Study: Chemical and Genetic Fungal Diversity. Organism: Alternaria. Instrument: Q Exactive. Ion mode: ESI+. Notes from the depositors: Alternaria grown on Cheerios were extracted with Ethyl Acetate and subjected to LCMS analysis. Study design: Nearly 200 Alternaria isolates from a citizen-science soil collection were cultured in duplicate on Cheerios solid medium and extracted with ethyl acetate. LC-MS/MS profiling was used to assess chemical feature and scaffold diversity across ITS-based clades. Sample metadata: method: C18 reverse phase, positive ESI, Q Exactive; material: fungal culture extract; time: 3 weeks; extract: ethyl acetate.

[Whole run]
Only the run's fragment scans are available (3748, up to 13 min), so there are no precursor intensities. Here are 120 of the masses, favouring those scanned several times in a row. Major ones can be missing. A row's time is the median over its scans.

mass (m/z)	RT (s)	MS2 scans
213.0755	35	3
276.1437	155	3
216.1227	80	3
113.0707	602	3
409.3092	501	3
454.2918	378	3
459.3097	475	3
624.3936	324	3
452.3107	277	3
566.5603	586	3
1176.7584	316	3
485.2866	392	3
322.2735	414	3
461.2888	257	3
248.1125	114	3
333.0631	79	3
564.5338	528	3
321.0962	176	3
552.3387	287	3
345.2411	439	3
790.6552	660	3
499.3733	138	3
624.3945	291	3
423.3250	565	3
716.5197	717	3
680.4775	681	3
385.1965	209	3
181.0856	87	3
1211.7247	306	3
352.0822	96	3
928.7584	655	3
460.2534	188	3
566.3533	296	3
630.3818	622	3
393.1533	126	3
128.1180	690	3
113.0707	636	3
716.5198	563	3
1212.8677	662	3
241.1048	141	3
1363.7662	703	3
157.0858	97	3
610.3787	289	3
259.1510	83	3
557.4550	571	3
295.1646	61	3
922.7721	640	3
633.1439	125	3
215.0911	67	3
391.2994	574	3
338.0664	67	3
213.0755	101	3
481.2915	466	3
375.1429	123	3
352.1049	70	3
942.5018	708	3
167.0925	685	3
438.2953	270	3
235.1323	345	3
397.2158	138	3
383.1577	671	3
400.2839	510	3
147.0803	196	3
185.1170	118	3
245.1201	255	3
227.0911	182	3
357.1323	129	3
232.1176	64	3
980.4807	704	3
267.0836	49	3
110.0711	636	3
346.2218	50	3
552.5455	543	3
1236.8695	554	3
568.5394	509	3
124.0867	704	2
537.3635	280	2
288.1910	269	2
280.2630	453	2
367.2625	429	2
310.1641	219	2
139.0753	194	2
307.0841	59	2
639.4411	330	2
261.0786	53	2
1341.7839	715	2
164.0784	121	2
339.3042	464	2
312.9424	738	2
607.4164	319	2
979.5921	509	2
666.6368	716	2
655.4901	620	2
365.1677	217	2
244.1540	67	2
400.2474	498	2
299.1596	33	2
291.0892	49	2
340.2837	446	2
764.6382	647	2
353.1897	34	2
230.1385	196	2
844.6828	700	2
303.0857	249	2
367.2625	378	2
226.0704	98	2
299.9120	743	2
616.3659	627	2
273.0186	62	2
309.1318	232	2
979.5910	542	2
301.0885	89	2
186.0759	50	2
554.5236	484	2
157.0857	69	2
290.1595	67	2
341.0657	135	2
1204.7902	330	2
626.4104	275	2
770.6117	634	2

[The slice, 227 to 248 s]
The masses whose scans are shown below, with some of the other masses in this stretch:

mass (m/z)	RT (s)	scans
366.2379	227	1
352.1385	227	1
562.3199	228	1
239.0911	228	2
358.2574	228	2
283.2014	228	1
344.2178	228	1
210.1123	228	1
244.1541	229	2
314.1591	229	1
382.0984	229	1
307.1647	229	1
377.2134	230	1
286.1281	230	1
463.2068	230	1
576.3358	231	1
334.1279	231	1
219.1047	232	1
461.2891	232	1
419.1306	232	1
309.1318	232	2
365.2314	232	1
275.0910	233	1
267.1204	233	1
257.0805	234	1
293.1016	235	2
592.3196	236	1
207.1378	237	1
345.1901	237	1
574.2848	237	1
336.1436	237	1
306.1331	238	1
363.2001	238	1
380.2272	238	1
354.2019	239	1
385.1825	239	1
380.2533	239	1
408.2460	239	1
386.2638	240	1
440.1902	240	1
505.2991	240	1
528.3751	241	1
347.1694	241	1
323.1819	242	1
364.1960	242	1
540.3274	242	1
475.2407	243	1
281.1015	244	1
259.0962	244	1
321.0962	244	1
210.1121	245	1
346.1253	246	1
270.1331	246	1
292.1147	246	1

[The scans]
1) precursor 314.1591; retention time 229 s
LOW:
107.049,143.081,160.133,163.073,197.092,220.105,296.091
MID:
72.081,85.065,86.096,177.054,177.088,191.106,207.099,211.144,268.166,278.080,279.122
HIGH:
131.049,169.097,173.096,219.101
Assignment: The ion is C15H24NO6+. Confidence 0.98.
Assigned peaks: 279.122 C15H19O5+ | 219.101 C13H15O3+ | 191.106 C12H15O2+ | 173.096 C12H13O+ | 160.133 C8H18NO2+ | 131.049 C9H7O+ | 107.049 C7H7O+ | 85.065 C5H9O+

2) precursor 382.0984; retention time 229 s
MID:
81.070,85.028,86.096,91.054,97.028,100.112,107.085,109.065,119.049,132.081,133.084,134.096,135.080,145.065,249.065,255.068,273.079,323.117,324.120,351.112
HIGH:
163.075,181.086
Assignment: Small ions: 135.080 C9H11O+, 134.096 C9H12N+, 132.081 C9H10N+, 109.065 C7H9O+, 107.085 C8H11+, 100.112 C6H14N+, 97.028 C5H5O2+, 91.054 C7H7+, 86.096 C5H12N+, 85.028 C4H5O2+, 81.070 C6H9+.

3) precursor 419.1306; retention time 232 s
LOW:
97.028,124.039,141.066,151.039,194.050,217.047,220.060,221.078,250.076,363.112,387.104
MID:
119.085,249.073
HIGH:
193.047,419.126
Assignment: Small ions: 124.039 C6H6NO2+, 119.085 C9H11+.

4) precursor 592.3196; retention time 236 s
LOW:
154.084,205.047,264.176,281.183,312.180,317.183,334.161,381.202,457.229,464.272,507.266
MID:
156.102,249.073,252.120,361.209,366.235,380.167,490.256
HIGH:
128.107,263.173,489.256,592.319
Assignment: Small ions: 156.102 C8H14NO2+, 128.107 C7H14NO+.

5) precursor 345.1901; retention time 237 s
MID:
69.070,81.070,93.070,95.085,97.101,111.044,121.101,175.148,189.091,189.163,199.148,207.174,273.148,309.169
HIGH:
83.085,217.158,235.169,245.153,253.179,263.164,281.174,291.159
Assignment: The ion is C17H29O7+. Confidence 0.99.
Assigned peaks: 309.169 C17H25O5+ | 291.159 C17H23O4+ | 281.174 C16H25O4+ | 273.148 C17H21O3+ | 263.164 C16H23O3+ | 253.179 C15H25O3+ | 245.153 C16H21O2+ | 235.169 C15H23O2+ | 217.158 C15H21O+ | 207.174 C14H23O+ | 199.148 C15H19+ | 189.163 C14H21+ | 189.091 C12H13O2+ | 175.148 C13H19+ | 121.101 C9H13+ | 111.044 C6H7O2+ | 97.101 C7H13+ | 95.085 C7H11+ | 93.070 C7H9+ | 83.085 C6H11+ | 81.070 C6H9+ | 69.070 C5H9+

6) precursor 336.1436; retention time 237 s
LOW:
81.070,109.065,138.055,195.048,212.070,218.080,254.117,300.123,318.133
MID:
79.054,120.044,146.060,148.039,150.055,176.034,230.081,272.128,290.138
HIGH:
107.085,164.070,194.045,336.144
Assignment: Likely formula C17H21NO6 ([M+H]+, ion C17H22NO6+). Confidence 0.97. Class: Carboxylic acids and derivatives.
Assigned peaks: 336.144 C17H22NO6+ precursor | 318.133 C17H20NO5+ | 300.123 C17H18NO4+ | 290.138 C16H20NO4+ | 272.128 C16H18NO3+ | 254.117 C16H16NO2+ | 230.081 C13H12NO3+ | 218.080 C12H12NO3+ | 194.045 C9H8NO4+ | 176.034 C9H6NO3+ | 164.070 C9H10NO2+ | 150.055 C8H8NO2+ | 148.039 C8H6NO2+ | 146.060 C9H8NO+ | 138.055 C7H8NO2+ | 120.044 C7H6NO+ | 109.065 C7H9O+ | 107.085 C8H11+ | 81.070 C6H9+ | 79.054 C6H7+

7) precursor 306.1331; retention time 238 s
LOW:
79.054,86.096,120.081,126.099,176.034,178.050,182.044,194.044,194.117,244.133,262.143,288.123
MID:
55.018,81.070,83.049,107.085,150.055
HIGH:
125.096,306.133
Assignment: The ion is C16H20NO5+. Confidence 0.99.
Assigned peaks: 306.133 C16H20NO5+ precursor | 262.143 C15H20NO3+ | 194.117 C11H16NO2+ | 194.044 C9H8NO4+ | 178.050 C9H8NO3+ | 150.055 C8H8NO2+ | 125.096 C8H13O+ | 120.081 C8H10N+ | 107.085 C8H11+ | 86.096 C5H12N+ | 83.049 C5H7O+ | 81.070 C6H9+ | 79.054 C6H7+ | 55.018 C3H3O+

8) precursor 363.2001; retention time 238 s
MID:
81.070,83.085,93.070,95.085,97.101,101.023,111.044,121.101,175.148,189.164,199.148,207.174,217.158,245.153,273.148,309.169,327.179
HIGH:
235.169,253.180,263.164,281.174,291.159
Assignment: Formula candidates: C17H31O8+, score 0.86. Top candidate: [M+H]+ of C17H30O8. Assuming C17H31O8+: fragments: 327.179 C17H27O6+, 309.169 C17H25O5+, 291.159 C17H23O4+, 281.174 C16H25O4+, 273.148 C17H21O3+, 263.164 C16H23O3+, 253.180 C15H25O3+, 245.153 C16H21O2+, 235.169 C15H23O2+, 217.158 C15H21O+, 207.174 C14H23O+, 199.148 C15H19+, 189.164 C14H21+, 175.148 C13H19+, 121.101 C9H13+, 111.044 C6H7O2+, 101.023 C4H5O3+, 97.101 C7H13+, 95.085 C7H11+, 93.070 C7H9+, 83.085 C6H11+, 81.070 C6H9+. Mass differences fit 2 H2O to 327.179, 3 H2O to 309.169.

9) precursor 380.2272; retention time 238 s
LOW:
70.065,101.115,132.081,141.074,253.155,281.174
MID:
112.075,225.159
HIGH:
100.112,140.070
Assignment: Formula candidates: C17H34NO8+, score 0.79. Small ions: 140.070 C7H10NO2+, 112.075 C6H10NO+, 100.112 C6H14N+, 70.065 C4H8N+.

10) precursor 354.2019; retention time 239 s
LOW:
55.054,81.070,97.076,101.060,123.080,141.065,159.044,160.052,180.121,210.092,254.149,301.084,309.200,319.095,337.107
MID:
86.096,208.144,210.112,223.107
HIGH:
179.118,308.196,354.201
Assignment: Ion C17H28N3O5+; neutral C17H27N3O5, RDBE 6; structure open.
Assigned peaks: 354.201 C17H28N3O5+ precursor | 308.196 C16H26N3O3+ | 254.149 C12H20N3O3+ | 223.107 C11H15N2O3+ | 210.112 C11H16NO3+ | 210.092 C14H12NO+ | 208.144 C11H18N3O+ | 179.118 C10H15N2O+ | 159.044 C10H7O2+ | 141.065 C6H9N2O2+ | 123.080 C8H11O+ | 101.060 C5H9O2+ | 97.076 C5H9N2+ | 86.096 C5H12N+

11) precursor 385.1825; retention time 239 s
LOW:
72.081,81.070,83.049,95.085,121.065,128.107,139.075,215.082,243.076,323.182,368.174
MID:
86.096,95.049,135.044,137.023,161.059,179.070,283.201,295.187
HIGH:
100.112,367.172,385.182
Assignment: Mass differences fit H2O to 367.172. Small ions: 128.107 C7H14NO+, 121.065 C8H9O+, 100.112 C6H14N+, 95.085 C7H11+, 95.049 C6H7O+, 86.096 C5H12N+, 83.049 C5H7O+, 81.070 C6H9+, 72.081 C4H10N+. Often a marker: 86.096 (leucine or isoleucine immonium); isomers are possible.

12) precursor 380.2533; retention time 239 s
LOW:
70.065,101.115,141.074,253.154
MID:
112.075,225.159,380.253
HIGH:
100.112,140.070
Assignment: The ion is C20H34N3O4+. Confidence 0.98.
Assigned peaks: 380.253 C20H34N3O4+ precursor | 253.154 C13H21N2O3+ | 225.159 C12H21N2O2+ | 140.070 C7H10NO2+ | 112.075 C6H10NO+ | 100.112 C6H14N+ | 70.065 C4H8N+

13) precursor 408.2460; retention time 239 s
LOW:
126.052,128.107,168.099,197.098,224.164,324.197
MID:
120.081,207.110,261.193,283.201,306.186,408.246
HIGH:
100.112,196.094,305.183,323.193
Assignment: Likely formula C19H35N3O5 ([M+Na]+, ion C19H35N3NaO5+). Confidence 0.93. Class: Carboxylic acids and derivatives.
Assigned peaks: 408.246 C19H35N3NaO5+ precursor | 323.193 C15H28N2NaO4+ | 305.183 C15H26N2NaO3+ | 283.201 C15H27N2O3+ | 261.193 C14H26N2NaO+ | 224.164 C13H22NO2+ | 207.110 C9H16N2NaO2+ | 196.094 C8H15NNaO3+ | 128.107 C7H14NO+ | 126.052 C4H9NNaO2+ | 120.081 C8H10N+ | 100.112 C6H14N+

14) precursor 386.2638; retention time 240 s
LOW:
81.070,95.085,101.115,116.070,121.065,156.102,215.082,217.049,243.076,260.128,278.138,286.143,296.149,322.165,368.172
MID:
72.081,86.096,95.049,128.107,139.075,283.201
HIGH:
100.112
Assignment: Elutes with scan 13, and the two masses fit one molecule, C19H35N3O5, as [M+Na]+ there and [M+H]+ here. The ion is then C19H36N3O5+.
Assigned peaks: 283.201 C15H27N2O3+ | 139.075 C8H11O2+ | 128.107 C7H14NO+ | 121.065 C8H9O+ | 100.112 C6H14N+ | 95.085 C7H11+ | 95.049 C6H7O+ | 86.096 C5H12N+ | 72.081 C4H10N+

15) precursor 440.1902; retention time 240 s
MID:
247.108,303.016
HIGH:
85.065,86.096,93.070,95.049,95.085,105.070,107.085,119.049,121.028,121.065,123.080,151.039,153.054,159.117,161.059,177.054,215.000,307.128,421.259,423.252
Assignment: Tentative composition C21H30NO9+. Confidence 0.59.
Assigned peaks: 177.054 C10H9O3+ | 161.059 C10H9O2+ | 159.117 C12H15+ | 153.054 C8H9O3+ | 151.039 C8H7O3+ | 123.080 C8H11O+ | 121.065 C8H9O+ | 121.028 C7H5O2+ | 119.049 C8H7O+ | 107.085 C8H11+ | 105.070 C8H9+ | 95.085 C7H11+ | 95.049 C6H7O+ | 93.070 C7H9+ | 86.096 C5H12N+ | 85.065 C5H9O+

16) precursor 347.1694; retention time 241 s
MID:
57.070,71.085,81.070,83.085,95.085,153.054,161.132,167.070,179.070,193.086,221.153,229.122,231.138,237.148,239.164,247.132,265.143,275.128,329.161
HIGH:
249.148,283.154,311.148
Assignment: The ion is C16H27O8+. Confidence 0.98.
Assigned peaks: 311.148 C16H23O6+ | 283.154 C15H23O5+ | 275.128 C16H19O4+ | 265.143 C15H21O4+ | 249.148 C15H21O3+ | 247.132 C15H19O3+ | 239.164 C14H23O3+ | 237.148 C14H21O3+ | 231.138 C15H19O2+ | 229.122 C15H17O2+ | 221.153 C14H21O2+ | 179.070 C10H11O3+ | 167.070 C9H11O3+ | 161.132 C12H17+ | 153.054 C8H9O3+ | 95.085 C7H11+ | 83.085 C6H11+ | 81.070 C6H9+ | 71.085 C5H11+ | 57.070 C4H9+

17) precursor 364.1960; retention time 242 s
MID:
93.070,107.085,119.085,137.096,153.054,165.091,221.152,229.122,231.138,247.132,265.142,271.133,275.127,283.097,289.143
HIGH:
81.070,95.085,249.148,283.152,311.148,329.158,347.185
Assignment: Tentative composition C16H30NO8+. This ion alone may not settle the call. Confidence 0.89.
Assigned peaks: 329.158 C16H25O7+ | 311.148 C16H23O6+ | 275.127 C16H19O4+ | 249.148 C15H21O3+ | 247.132 C15H19O3+ | 231.138 C15H19O2+ | 229.122 C15H17O2+ | 221.152 C14H21O2+ | 165.091 C10H13O2+ | 153.054 C8H9O3+ | 137.096 C9H13O+ | 119.085 C9H11+ | 107.085 C8H11+ | 95.085 C7H11+ | 93.070 C7H9+ | 81.070 C6H9+

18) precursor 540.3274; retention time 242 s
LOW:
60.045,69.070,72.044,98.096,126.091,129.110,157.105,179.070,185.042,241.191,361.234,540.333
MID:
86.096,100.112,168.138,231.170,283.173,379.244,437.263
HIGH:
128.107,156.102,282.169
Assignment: Formula candidates: C27H46N3O8+, score 0.45. Small ions: 168.138 C10H18NO+, 156.102 C8H14NO2+, 128.107 C7H14NO+, 100.112 C6H14N+, 86.096 C5H12N+, 72.044 C3H6NO+.

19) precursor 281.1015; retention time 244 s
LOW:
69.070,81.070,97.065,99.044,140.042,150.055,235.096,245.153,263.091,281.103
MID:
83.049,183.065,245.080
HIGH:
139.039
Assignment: Likely formula C14H16O6 ([M+H]+, ion C14H17O6+). Confidence 0.97.
Assigned peaks: 281.103 C14H17O6+ precursor | 263.091 C14H15O5+ | 245.080 C14H13O4+ | 183.065 C9H11O4+ | 139.039 C7H7O3+ | 83.049 C5H7O+

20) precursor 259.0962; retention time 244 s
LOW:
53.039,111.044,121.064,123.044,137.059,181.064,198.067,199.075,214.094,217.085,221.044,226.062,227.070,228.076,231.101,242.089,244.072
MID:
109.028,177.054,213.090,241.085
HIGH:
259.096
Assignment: Likely formula C15H14O4 ([M+H]+, ion C15H15O4+). Confidence 0.94.
Assigned peaks: 259.096 C15H15O4+ precursor | 241.085 C15H13O3+ | 231.101 C14H15O3+ | 227.070 C14H11O3+ | 217.085 C13H13O3+ | 213.090 C14H13O2+ | 199.075 C13H11O2+ | 198.067 C13H10O2+• | 181.064 C13H9O+ | 177.054 C10H9O3+ | 137.059 C8H9O2+ | 123.044 C7H7O2+ | 121.064 C8H9O+ | 111.044 C6H7O2+ | 109.028 C6H5O2+ | 53.039 C4H5+

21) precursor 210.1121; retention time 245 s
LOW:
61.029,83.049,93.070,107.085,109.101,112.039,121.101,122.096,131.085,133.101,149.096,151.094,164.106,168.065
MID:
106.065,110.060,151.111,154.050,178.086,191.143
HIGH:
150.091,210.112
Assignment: The ion is C11H16NO3+. Confidence 0.99.
Assigned peaks: 210.112 C11H16NO3+ precursor | 178.086 C10H12NO2+ | 168.065 C8H10NO3+ | 164.106 C10H14NO+ | 154.050 C7H8NO3+ | 151.111 C10H15O+ | 150.091 C9H12NO+ | 149.096 C10H13O+ | 133.101 C10H13+ | 131.085 C10H11+ | 122.096 C8H12N+ | 121.101 C9H13+ | 112.039 C5H6NO2+ | 110.060 C6H8NO+ | 109.101 C8H13+ | 107.085 C8H11+ | 106.065 C7H8N+ | 93.070 C7H9+ | 83.049 C5H7O+ | 61.029 C2H5O2+

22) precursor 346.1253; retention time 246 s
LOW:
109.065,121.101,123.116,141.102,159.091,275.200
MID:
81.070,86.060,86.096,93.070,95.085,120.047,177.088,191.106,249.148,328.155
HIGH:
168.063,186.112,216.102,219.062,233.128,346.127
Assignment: Likely formula C16H21NO6 ([M+Na]+, ion C16H21NNaO6+). Confidence 0.97.
Assigned peaks: 346.127 C16H21NNaO6+ precursor | 249.148 C15H21O3+ | 219.062 C10H12NaO4+ | 216.102 C13H14NO2+ | 191.106 C12H15O2+ | 186.112 C9H16NO3+ | 177.088 C9H14NaO2+ | 168.063 C6H11NNaO3+ | 123.116 C9H15+ | 121.101 C9H13+ | 109.065 C7H9O+ | 95.085 C7H11+ | 93.070 C7H9+ | 86.096 C5H12N+ | 86.060 C4H8NO+ | 81.070 C6H9+

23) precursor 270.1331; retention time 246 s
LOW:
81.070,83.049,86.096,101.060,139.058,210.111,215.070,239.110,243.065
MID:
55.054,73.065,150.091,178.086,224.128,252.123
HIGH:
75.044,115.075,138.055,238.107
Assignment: Likely formula C13H19NO5 ([M+H]+, ion C13H20NO5+). Confidence 0.89.
Assigned peaks: 252.123 C13H18NO4+ | 238.107 C12H16NO4+ | 224.128 C12H18NO3+ | 178.086 C10H12NO2+ | 150.091 C9H12NO+ | 138.055 C7H8NO2+ | 115.075 C6H11O2+ | 101.060 C5H9O2+ | 86.096 C5H12N+ | 83.049 C5H7O+ | 75.044 C3H7O2+ | 73.065 C4H9O+ | 55.054 C4H7+

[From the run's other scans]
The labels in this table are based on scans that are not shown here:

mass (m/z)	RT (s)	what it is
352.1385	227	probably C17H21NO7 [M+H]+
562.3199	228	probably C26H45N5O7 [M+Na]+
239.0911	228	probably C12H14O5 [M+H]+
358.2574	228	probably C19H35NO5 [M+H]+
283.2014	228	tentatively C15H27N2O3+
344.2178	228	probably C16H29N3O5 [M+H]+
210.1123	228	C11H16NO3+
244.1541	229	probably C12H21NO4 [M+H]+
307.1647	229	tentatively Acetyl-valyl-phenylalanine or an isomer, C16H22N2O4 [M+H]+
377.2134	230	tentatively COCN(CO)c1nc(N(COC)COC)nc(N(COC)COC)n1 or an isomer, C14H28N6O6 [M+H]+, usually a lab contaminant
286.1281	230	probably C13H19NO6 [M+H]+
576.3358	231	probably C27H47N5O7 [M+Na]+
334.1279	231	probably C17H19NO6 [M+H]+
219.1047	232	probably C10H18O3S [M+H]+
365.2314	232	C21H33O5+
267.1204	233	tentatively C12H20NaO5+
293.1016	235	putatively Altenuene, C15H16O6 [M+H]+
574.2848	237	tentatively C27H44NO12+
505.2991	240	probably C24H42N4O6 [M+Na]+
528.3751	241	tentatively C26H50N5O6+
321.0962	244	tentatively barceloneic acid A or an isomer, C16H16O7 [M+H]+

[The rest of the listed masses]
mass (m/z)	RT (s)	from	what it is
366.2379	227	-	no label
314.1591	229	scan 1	C15H24NO6+
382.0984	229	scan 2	no label
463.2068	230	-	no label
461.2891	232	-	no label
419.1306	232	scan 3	no label
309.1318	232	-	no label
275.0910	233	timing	probably [M+H-H2O]+ of the molecule that gives 293.1016 (putatively Altenuene)
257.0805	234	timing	probably [M+H-2H2O]+ of the molecule that gives 293.1016 (putatively Altenuene)
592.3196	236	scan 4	no label
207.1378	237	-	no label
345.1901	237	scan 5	C17H29O7+
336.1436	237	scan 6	probably C17H21NO6 [M+H]+
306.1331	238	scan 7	C16H20NO5+
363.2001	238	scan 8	no label
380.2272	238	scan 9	no label
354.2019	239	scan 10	C17H28N3O5+
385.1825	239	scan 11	no label
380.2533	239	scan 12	C20H34N3O4+
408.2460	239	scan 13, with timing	probably [M+Na]+ of the molecule that gives 386.2638 (C19H35N3O5)
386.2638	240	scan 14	probably C19H35N3O5 [M+H]+
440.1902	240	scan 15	tentatively C21H30NO9+
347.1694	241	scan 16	C16H27O8+
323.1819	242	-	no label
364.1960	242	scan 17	tentatively C16H30NO8+
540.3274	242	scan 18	no label
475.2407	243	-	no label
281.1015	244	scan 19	probably C14H16O6 [M+H]+
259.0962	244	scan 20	probably C15H14O4 [M+H]+
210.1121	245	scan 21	C11H16NO3+
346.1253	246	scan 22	probably C16H21NO6 [M+Na]+
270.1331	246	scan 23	probably C13H19NO5 [M+H]+
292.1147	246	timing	probably [M+Na]+ of the molecule that gives 270.1331 (C13H19NO5)

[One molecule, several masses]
- At 235 s, 3 masses probably come from one molecule, putatively Altenuene (C15H16O6): 293.1016 [M+H]+, 275.0910 [M+H-H2O]+ and 257.0805 [M+H-2H2O]+.
- At 240 s, 2 masses probably come from one molecule, C19H35N3O5: 386.2638 [M+H]+ and 408.2460 [M+Na]+.
- At 246 s, 2 masses probably come from one molecule, C13H19NO5: 270.1331 [M+H]+ and 292.1147 [M+Na]+.